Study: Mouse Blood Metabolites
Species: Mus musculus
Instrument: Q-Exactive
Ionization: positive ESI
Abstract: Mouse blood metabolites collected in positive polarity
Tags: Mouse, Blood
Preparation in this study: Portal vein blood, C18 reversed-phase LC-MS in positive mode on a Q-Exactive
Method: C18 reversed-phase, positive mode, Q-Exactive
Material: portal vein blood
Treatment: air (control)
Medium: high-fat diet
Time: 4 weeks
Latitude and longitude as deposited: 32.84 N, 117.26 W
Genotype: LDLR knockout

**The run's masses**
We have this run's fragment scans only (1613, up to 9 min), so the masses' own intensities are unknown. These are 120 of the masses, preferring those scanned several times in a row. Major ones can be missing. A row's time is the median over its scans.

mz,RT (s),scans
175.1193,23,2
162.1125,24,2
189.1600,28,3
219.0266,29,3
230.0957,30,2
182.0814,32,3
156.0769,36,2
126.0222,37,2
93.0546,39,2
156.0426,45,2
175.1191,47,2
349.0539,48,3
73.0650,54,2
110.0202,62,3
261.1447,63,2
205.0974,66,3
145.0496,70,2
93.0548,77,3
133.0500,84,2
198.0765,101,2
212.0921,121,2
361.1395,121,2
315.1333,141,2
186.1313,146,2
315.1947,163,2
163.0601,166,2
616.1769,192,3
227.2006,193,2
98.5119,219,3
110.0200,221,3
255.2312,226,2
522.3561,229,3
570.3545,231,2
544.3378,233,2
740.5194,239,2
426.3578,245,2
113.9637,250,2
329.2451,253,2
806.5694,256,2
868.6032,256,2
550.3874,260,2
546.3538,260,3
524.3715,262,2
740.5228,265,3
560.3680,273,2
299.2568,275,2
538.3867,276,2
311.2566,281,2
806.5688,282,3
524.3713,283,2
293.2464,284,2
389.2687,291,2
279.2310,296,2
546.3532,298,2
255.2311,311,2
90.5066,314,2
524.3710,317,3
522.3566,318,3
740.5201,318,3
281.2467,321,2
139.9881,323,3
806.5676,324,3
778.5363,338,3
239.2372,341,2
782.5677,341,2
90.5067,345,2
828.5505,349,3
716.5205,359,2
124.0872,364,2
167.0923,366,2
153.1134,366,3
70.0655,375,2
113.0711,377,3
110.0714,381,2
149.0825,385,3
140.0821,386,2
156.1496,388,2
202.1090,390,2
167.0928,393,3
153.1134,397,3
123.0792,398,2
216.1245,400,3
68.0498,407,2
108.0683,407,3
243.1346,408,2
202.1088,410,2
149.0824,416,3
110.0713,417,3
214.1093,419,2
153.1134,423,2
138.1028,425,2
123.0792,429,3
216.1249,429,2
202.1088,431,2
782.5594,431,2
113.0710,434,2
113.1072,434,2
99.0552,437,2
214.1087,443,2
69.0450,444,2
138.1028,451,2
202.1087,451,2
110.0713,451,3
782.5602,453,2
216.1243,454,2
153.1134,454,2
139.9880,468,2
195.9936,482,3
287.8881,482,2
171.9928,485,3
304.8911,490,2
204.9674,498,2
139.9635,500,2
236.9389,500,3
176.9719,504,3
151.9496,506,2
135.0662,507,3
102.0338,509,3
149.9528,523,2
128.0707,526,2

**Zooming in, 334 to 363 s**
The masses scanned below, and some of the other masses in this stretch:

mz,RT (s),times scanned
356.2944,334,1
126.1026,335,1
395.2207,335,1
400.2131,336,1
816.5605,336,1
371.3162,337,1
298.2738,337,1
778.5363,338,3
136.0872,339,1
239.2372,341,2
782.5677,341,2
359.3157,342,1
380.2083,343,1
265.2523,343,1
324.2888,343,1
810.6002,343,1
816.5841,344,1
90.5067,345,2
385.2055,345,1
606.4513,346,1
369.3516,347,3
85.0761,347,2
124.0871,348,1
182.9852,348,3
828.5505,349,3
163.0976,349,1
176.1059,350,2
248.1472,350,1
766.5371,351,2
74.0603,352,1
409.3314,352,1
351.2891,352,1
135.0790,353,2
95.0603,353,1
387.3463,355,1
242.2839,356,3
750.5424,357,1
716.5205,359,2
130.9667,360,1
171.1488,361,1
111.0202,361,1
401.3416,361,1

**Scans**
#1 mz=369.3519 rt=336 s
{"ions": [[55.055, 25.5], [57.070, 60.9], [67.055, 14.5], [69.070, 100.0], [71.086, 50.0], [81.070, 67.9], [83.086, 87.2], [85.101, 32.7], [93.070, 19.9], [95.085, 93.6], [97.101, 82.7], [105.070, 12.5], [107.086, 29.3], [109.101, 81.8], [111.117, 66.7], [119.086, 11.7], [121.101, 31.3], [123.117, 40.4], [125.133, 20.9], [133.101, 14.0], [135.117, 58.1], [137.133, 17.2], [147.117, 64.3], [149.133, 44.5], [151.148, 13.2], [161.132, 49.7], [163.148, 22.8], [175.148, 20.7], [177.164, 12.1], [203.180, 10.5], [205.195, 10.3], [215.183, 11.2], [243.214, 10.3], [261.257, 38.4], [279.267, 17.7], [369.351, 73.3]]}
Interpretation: Composition C27H45+; not identified further.
Annotated peaks: 369.351 precursor | 261.257 C19H33+ | 205.195 C15H25+ | 203.180 C15H23+ | 177.164 C13H21+ | 175.148 C13H19+ | 163.148 C12H19+ | 161.132 C12H17+ | 151.148 C11H19+ | 149.133 C11H17+ | 147.117 C11H15+ | 137.133 C10H17+ | 135.117 C10H15+ | 133.101 C10H13+ | 125.133 C9H17+ | 123.117 C9H15+ | 121.101 C9H13+ | 119.086 C9H11+ | 111.117 C8H15+ | 109.101 C8H13+ | 107.086 C8H11+ | 105.070 C8H9+ | 97.101 C7H13+ | 95.085 C7H11+ | 93.070 C7H9+ | 85.101 C6H13+ | 83.086 C6H11+ | 81.070 C6H9+ | 71.086 C5H11+ | 69.070 C5H9+ | 67.055 C5H7+ | 57.070 C4H9+ | 55.055 C4H7+

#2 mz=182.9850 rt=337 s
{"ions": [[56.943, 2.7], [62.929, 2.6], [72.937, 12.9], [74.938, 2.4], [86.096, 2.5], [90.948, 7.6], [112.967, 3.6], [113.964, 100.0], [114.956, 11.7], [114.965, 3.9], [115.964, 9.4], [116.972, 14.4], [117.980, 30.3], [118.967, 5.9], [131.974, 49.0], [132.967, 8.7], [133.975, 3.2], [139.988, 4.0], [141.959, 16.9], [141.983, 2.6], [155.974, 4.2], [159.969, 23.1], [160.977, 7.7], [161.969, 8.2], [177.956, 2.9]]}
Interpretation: Reads as inorganic or metal-containing ion.

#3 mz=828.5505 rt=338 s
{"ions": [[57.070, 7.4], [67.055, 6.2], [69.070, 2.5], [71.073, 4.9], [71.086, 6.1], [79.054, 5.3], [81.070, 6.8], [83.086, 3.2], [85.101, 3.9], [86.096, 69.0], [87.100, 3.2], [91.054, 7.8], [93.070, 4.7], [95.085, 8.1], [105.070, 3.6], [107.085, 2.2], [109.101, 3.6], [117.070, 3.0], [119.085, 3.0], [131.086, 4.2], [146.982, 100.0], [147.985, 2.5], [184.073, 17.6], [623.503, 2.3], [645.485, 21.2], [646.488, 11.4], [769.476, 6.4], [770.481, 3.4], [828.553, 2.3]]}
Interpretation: Ion C46H80NNaO8P+, likely [M+Na]+ of C46H80NO8P; structure open.
Annotated peaks: 828.553 precursor | 769.476 C43H71NaO8P+ (loss of C3H9N) | 146.982 C2H5NaO4P+ | 131.086 C10H11+ | 95.085 C7H11+ | 93.070 C7H9+ | 91.054 C7H7+ | 86.096 C5H12N+ | 81.070 C6H9+ | 79.054 C6H7+ | 71.086 C5H11+ | 67.055 C5H7+ | 57.070 C4H9+

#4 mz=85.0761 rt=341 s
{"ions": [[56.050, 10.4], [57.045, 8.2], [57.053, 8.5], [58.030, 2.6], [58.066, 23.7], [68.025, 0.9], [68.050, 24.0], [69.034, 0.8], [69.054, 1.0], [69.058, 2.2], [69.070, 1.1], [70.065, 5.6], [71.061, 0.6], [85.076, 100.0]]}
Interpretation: Ion C4H9N2+, likely [M+H]+ of C4H8N2; structure open.
Annotated peaks: 85.076 precursor | 68.050 C4H6N+ (loss of NH3) | 58.066 C3H8N+ (loss of HCN) | 57.045 C2H5N2+ (loss of C2H4) | 56.050 C3H6N+ (loss of CH3N)

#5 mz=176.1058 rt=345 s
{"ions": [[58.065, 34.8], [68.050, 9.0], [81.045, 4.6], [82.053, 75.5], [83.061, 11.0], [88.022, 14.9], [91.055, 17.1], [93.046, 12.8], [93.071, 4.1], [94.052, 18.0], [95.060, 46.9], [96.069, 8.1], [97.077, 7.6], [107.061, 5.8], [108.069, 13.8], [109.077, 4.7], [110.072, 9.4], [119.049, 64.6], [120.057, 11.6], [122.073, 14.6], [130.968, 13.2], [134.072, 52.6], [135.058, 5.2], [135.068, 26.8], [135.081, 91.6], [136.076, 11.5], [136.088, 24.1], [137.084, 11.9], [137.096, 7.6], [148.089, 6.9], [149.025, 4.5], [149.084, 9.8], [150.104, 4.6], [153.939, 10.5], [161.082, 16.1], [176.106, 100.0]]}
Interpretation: Tentative composition C11H14NO+. The call may need more than this one scan.
Annotated peaks: 176.106 precursor | 149.084 C9H11NO+• | 137.096 C9H13O+ (loss of C2HN) | 136.088 C9H12O+• | 136.076 C8H10NO+ (loss of C3H4) | 135.081 C9H11O+ (loss of C2H3N) | 135.068 C8H9NO+• | 122.073 C8H10O+• | 120.057 C8H8O+• | 119.049 C8H7O+ (loss of C3H7N) | 93.071 C7H9+ (loss of C4H5NO) | 91.055 C7H7+ (loss of C4H7NO) | 68.050 C4H6N+ | 58.065 C3H8N+

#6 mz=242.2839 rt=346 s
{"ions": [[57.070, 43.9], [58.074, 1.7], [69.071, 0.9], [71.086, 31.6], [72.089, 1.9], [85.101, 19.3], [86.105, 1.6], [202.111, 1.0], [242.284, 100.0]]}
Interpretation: Composition C16H36N+; not identified further.
Annotated peaks: 242.284 precursor | 85.101 C6H13+ | 71.086 C5H11+ | 57.070 C4H9+

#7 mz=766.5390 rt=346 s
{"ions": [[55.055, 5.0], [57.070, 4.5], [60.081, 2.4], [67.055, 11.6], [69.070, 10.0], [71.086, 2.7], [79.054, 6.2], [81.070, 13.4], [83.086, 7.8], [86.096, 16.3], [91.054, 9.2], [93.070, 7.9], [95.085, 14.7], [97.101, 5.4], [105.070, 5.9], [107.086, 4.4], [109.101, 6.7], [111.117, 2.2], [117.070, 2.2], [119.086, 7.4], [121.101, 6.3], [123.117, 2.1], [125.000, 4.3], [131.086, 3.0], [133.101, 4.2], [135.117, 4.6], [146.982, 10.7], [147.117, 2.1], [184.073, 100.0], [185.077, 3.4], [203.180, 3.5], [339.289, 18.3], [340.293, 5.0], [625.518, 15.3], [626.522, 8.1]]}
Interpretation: Composition C43H77NO8P+; not identified further.
Annotated peaks: 625.518 C41H69O4+ | 339.289 C21H39O3+ | 184.073 C5H15NO4P+ | 135.117 C10H15+ | 133.101 C10H13+ | 125.000 C2H6O4P+ | 121.101 C9H13+ | 119.086 C9H11+ | 109.101 C8H13+ | 107.086 C8H11+ | 105.070 C8H9+ | 97.101 C7H13+ | 95.085 C7H11+ | 93.070 C7H9+ | 91.054 C7H7+ | 86.096 C5H12N+ | 83.086 C6H11+ | 81.070 C6H9+ | 79.054 C6H7+ | 69.070 C5H9+ | 67.055 C5H7+ | 57.070 C4H9+ | 55.055 C4H7+

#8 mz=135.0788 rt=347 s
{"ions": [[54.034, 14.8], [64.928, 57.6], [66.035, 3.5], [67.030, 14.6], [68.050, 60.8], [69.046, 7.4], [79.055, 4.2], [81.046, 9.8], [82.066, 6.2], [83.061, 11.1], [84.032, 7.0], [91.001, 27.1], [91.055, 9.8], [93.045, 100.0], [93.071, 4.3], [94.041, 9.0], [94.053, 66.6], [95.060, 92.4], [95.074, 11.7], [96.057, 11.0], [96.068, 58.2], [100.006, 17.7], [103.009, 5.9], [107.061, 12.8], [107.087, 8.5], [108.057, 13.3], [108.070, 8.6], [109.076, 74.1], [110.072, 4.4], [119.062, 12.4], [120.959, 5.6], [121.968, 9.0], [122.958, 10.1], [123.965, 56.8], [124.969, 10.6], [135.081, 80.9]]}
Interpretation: By mass alone: 95.060 C5H7N2+, 93.045 C5H5N2+, 91.055 C7H7+, 83.061 C4H7N2+, 82.066 C5H8N+, 81.046 C4H5N2+, 69.046 C3H5N2+, 68.050 C4H6N+, 67.030 C3H3N2+.

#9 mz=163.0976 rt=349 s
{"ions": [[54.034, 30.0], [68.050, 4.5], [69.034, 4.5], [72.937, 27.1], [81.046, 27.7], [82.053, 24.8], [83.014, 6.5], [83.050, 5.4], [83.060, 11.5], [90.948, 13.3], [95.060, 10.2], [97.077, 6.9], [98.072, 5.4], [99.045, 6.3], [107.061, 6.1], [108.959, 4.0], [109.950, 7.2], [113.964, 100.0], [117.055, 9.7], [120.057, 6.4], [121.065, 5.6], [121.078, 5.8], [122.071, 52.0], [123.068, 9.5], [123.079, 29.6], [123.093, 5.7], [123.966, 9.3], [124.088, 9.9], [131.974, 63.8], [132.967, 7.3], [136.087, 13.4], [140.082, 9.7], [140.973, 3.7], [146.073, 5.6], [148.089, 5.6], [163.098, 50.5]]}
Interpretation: Composition C8H11N4+; not identified further.

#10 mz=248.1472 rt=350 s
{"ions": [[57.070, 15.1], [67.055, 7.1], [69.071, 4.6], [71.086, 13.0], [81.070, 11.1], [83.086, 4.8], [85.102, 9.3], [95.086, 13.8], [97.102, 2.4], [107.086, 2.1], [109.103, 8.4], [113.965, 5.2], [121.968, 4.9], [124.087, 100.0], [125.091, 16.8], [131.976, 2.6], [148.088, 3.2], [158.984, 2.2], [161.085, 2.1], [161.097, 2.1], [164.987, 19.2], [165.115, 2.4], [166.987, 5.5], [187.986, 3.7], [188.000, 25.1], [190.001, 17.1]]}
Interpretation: Tentative composition C11H22NO5+. The call may need more than this one scan.

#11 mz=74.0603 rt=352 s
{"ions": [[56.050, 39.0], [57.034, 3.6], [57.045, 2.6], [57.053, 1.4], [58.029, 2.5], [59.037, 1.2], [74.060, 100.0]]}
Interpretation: Ion C3H8NO+, likely [M+H]+ of C3H7NO; structure open.
Annotated peaks: 74.060 precursor | 58.029 C2H4NO+ (loss of CH4) | 57.034 C3H5O+ (loss of NH3) | 56.050 C3H6N+ (loss of H2O)
Chance of each structure for C3H7NO [M+H]+: Aminoacetone, CC(=O)CN: 42% | Acetone oxime, CC(C)=NO: 6% | N-Methylacetamide, CNC(C)=O: 3% | 3-Aminopropanal, NCCC=O: 3% | something else: 46%

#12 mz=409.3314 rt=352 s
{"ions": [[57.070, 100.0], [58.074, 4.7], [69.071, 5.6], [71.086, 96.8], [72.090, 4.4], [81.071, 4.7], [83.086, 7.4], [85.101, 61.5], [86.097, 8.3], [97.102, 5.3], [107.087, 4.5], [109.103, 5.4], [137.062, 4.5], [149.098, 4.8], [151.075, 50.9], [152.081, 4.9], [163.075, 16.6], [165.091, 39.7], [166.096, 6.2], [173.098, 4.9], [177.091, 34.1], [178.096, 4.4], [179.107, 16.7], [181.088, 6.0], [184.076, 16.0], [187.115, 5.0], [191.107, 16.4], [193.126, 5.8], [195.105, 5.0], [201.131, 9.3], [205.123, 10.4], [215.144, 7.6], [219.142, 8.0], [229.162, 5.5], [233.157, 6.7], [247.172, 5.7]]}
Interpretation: Ranked ion formulas (unconfirmed): C25H45O4+ 0.63. Assuming C25H45O4+: fragment formulas: 215.144 C15H19O+, 205.123 C13H17O2+, 191.107 C12H15O2+, 179.107 C11H15O2+, 177.091 C11H13O2+, 165.091 C10H13O2+, 163.075 C10H11O2+, 151.075 C9H11O2+, 97.102 C7H13+, 85.101 C6H13+, 83.086 C6H11+, 81.071 C6H9+, 71.086 C5H11+, 69.071 C5H9+, 57.070 C4H9+.

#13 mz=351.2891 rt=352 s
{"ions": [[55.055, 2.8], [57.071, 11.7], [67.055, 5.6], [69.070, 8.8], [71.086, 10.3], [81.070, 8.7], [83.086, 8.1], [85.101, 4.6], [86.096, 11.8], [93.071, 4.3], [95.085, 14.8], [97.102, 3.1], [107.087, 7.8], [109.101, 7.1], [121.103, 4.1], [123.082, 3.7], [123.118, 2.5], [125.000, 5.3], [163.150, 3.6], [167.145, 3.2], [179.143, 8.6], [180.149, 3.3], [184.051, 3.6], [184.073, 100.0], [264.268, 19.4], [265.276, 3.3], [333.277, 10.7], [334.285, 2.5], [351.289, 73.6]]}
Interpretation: Mass differences fit H2O to 333.277. By mass alone: 109.101 C8H13+, 107.087 C8H11+, 95.085 C7H11+, 86.096 C5H12N+, 83.086 C6H11+, 81.070 C6H9+, 71.086 C5H11+, 69.070 C5H9+, 67.055 C5H7+, 57.071 C4H9+.

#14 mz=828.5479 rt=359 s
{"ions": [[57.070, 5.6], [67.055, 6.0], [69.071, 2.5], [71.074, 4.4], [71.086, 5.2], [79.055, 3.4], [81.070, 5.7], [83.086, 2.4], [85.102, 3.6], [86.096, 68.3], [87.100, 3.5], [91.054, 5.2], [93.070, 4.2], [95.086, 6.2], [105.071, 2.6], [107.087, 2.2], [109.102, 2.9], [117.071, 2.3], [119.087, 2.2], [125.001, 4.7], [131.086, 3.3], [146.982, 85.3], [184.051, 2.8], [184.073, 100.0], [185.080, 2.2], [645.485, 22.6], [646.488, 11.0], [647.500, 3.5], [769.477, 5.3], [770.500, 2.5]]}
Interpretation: Tentative composition C46H80NNaO8P+.
Annotated peaks: 769.477 C43H71NaO8P+ (loss of C3H9N) | 146.982 C2H5NaO4P+ | 95.086 C7H11+ | 93.070 C7H9+ | 91.054 C7H7+ | 86.096 C5H12N+ | 81.070 C6H9+ | 71.086 C5H11+ | 67.055 C5H7+ | 57.070 C4H9+

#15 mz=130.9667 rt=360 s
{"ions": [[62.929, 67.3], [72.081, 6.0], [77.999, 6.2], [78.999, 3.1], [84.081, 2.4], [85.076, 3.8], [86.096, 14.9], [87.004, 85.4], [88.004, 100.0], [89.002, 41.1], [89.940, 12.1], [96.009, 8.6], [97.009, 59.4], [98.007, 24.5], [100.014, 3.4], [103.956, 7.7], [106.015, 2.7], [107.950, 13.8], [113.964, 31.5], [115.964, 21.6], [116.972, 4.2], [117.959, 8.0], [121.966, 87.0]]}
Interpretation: No confident match or formula.

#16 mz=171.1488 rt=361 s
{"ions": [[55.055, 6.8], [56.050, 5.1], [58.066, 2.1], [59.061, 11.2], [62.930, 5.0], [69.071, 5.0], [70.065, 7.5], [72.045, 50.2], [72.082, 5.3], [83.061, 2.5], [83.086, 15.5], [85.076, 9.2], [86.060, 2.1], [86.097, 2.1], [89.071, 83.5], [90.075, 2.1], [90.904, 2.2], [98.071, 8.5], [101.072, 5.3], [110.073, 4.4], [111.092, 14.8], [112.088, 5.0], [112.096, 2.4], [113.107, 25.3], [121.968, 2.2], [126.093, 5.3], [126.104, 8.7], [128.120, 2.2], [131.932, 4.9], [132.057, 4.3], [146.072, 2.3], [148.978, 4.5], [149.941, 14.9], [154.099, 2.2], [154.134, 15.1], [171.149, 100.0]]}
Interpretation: [M+H]+ of C9H18N2O; best candidate, uncertain: 3-Cyclohexyl-1,1-dimethylurea, CN(C)C(=O)NC1CCCCC1.
Annotated peaks: 171.149 precursor | 113.107 C6H13N2+ (loss of C3H6O) | 111.092 C6H11N2+ (loss of C3H8O) | 101.072 C4H9N2O+ (loss of C5H10) | 89.071 C3H9N2O+ (loss of C6H10) | 85.076 C4H9N2+ (loss of C5H10O) | 83.086 C6H11+ (loss of C3H8N2O) | 72.082 C4H10N+ (loss of C5H9NO) | 72.045 C3H6NO+ (loss of C6H13N) | 70.065 C4H8N+ | 69.071 C5H9+ | 59.061 C2H7N2+ | 56.050 C3H6N+ | 55.055 C4H7+
Chance of each structure for C9H18N2O [M+H]+: 3-Cyclohexyl-1,1-dimethylurea, CN(C)C(=O)NC1CCCCC1: 54% | something else: 46%

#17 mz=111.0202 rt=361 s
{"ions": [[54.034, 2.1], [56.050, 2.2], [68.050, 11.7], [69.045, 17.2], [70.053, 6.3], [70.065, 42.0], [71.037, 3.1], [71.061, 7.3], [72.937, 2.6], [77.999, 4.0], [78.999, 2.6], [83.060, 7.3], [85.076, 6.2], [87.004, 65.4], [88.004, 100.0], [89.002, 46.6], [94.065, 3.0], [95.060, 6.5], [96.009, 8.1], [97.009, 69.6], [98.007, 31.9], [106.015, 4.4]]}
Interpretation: Unknown.

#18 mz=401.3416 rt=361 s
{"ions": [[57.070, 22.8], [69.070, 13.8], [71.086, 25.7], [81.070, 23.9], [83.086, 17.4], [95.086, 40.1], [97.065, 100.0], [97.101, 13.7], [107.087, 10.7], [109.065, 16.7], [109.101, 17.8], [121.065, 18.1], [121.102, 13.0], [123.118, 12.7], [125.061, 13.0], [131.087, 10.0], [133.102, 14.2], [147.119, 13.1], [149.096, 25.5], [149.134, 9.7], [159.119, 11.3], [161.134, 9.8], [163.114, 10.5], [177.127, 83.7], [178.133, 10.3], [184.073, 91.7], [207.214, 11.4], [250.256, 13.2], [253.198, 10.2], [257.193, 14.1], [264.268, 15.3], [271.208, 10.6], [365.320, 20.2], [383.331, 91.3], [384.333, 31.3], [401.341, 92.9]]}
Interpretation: Mass differences fit H2O to 383.331, 2 H2O to 365.320. By mass alone: 133.102 C10H13+, 109.101 C8H13+, 107.087 C8H11+, 97.101 C7H13+, 95.086 C7H11+, 83.086 C6H11+, 81.070 C6H9+, 71.086 C5H11+, 69.070 C5H9+, 57.070 C4H9+.

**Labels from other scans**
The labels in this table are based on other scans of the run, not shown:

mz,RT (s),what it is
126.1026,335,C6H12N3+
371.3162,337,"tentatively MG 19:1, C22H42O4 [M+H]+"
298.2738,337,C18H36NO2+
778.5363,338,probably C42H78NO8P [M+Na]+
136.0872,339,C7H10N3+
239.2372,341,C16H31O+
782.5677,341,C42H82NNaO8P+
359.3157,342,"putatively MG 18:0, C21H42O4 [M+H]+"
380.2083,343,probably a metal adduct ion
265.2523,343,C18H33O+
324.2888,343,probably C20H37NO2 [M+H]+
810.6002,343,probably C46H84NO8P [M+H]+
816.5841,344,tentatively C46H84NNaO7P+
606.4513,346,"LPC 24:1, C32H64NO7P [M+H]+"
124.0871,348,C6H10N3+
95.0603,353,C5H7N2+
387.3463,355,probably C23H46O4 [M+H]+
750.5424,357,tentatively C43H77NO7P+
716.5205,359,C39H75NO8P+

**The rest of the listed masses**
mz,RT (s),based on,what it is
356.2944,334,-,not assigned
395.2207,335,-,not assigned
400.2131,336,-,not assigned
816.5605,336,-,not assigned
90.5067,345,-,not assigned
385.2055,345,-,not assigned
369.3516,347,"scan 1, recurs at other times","C27H45+ (perhaps background, or a peak's tail)"
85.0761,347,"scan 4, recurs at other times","probably C4H8N2 [M+H]+ (perhaps background, or a peak's tail)"
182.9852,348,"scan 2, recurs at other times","probably an inorganic or metal-containing ion (perhaps background, or a peak's tail)"
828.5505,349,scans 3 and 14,probably C46H80NO8P [M+Na]+
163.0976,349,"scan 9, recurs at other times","probably C8H11N4+ (perhaps background, or a peak's tail)"
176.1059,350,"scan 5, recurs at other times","tentatively C11H14NO+ (perhaps background, or a peak's tail)"
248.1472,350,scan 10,tentatively C11H22NO5+
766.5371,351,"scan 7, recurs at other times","C43H77NO8P+ (perhaps background, or a peak's tail)"
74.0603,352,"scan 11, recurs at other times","probably C3H7NO [M+H]+ (perhaps background, or a peak's tail)"
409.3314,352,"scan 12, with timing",probably [M+Na]+ of the molecule that gives 387.3463 (C23H46O4)
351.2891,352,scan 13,not assigned
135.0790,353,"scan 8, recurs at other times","not assigned (perhaps background, or a peak's tail)"
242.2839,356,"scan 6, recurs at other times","C16H36N+ (perhaps background, or a peak's tail)"
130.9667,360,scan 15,not assigned
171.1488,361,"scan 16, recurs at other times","tentatively 3-Cyclohexyl-1,1-dimethylurea, C9H18N2O [M+H]+ (perhaps background, or a peak's tail)"
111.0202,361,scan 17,not assigned
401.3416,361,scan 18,not assigned

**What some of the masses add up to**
- At 355 s, 2 masses probably come from one molecule, C23H46O4: 387.3463 [M+H]+ and 409.3314 [M+Na]+.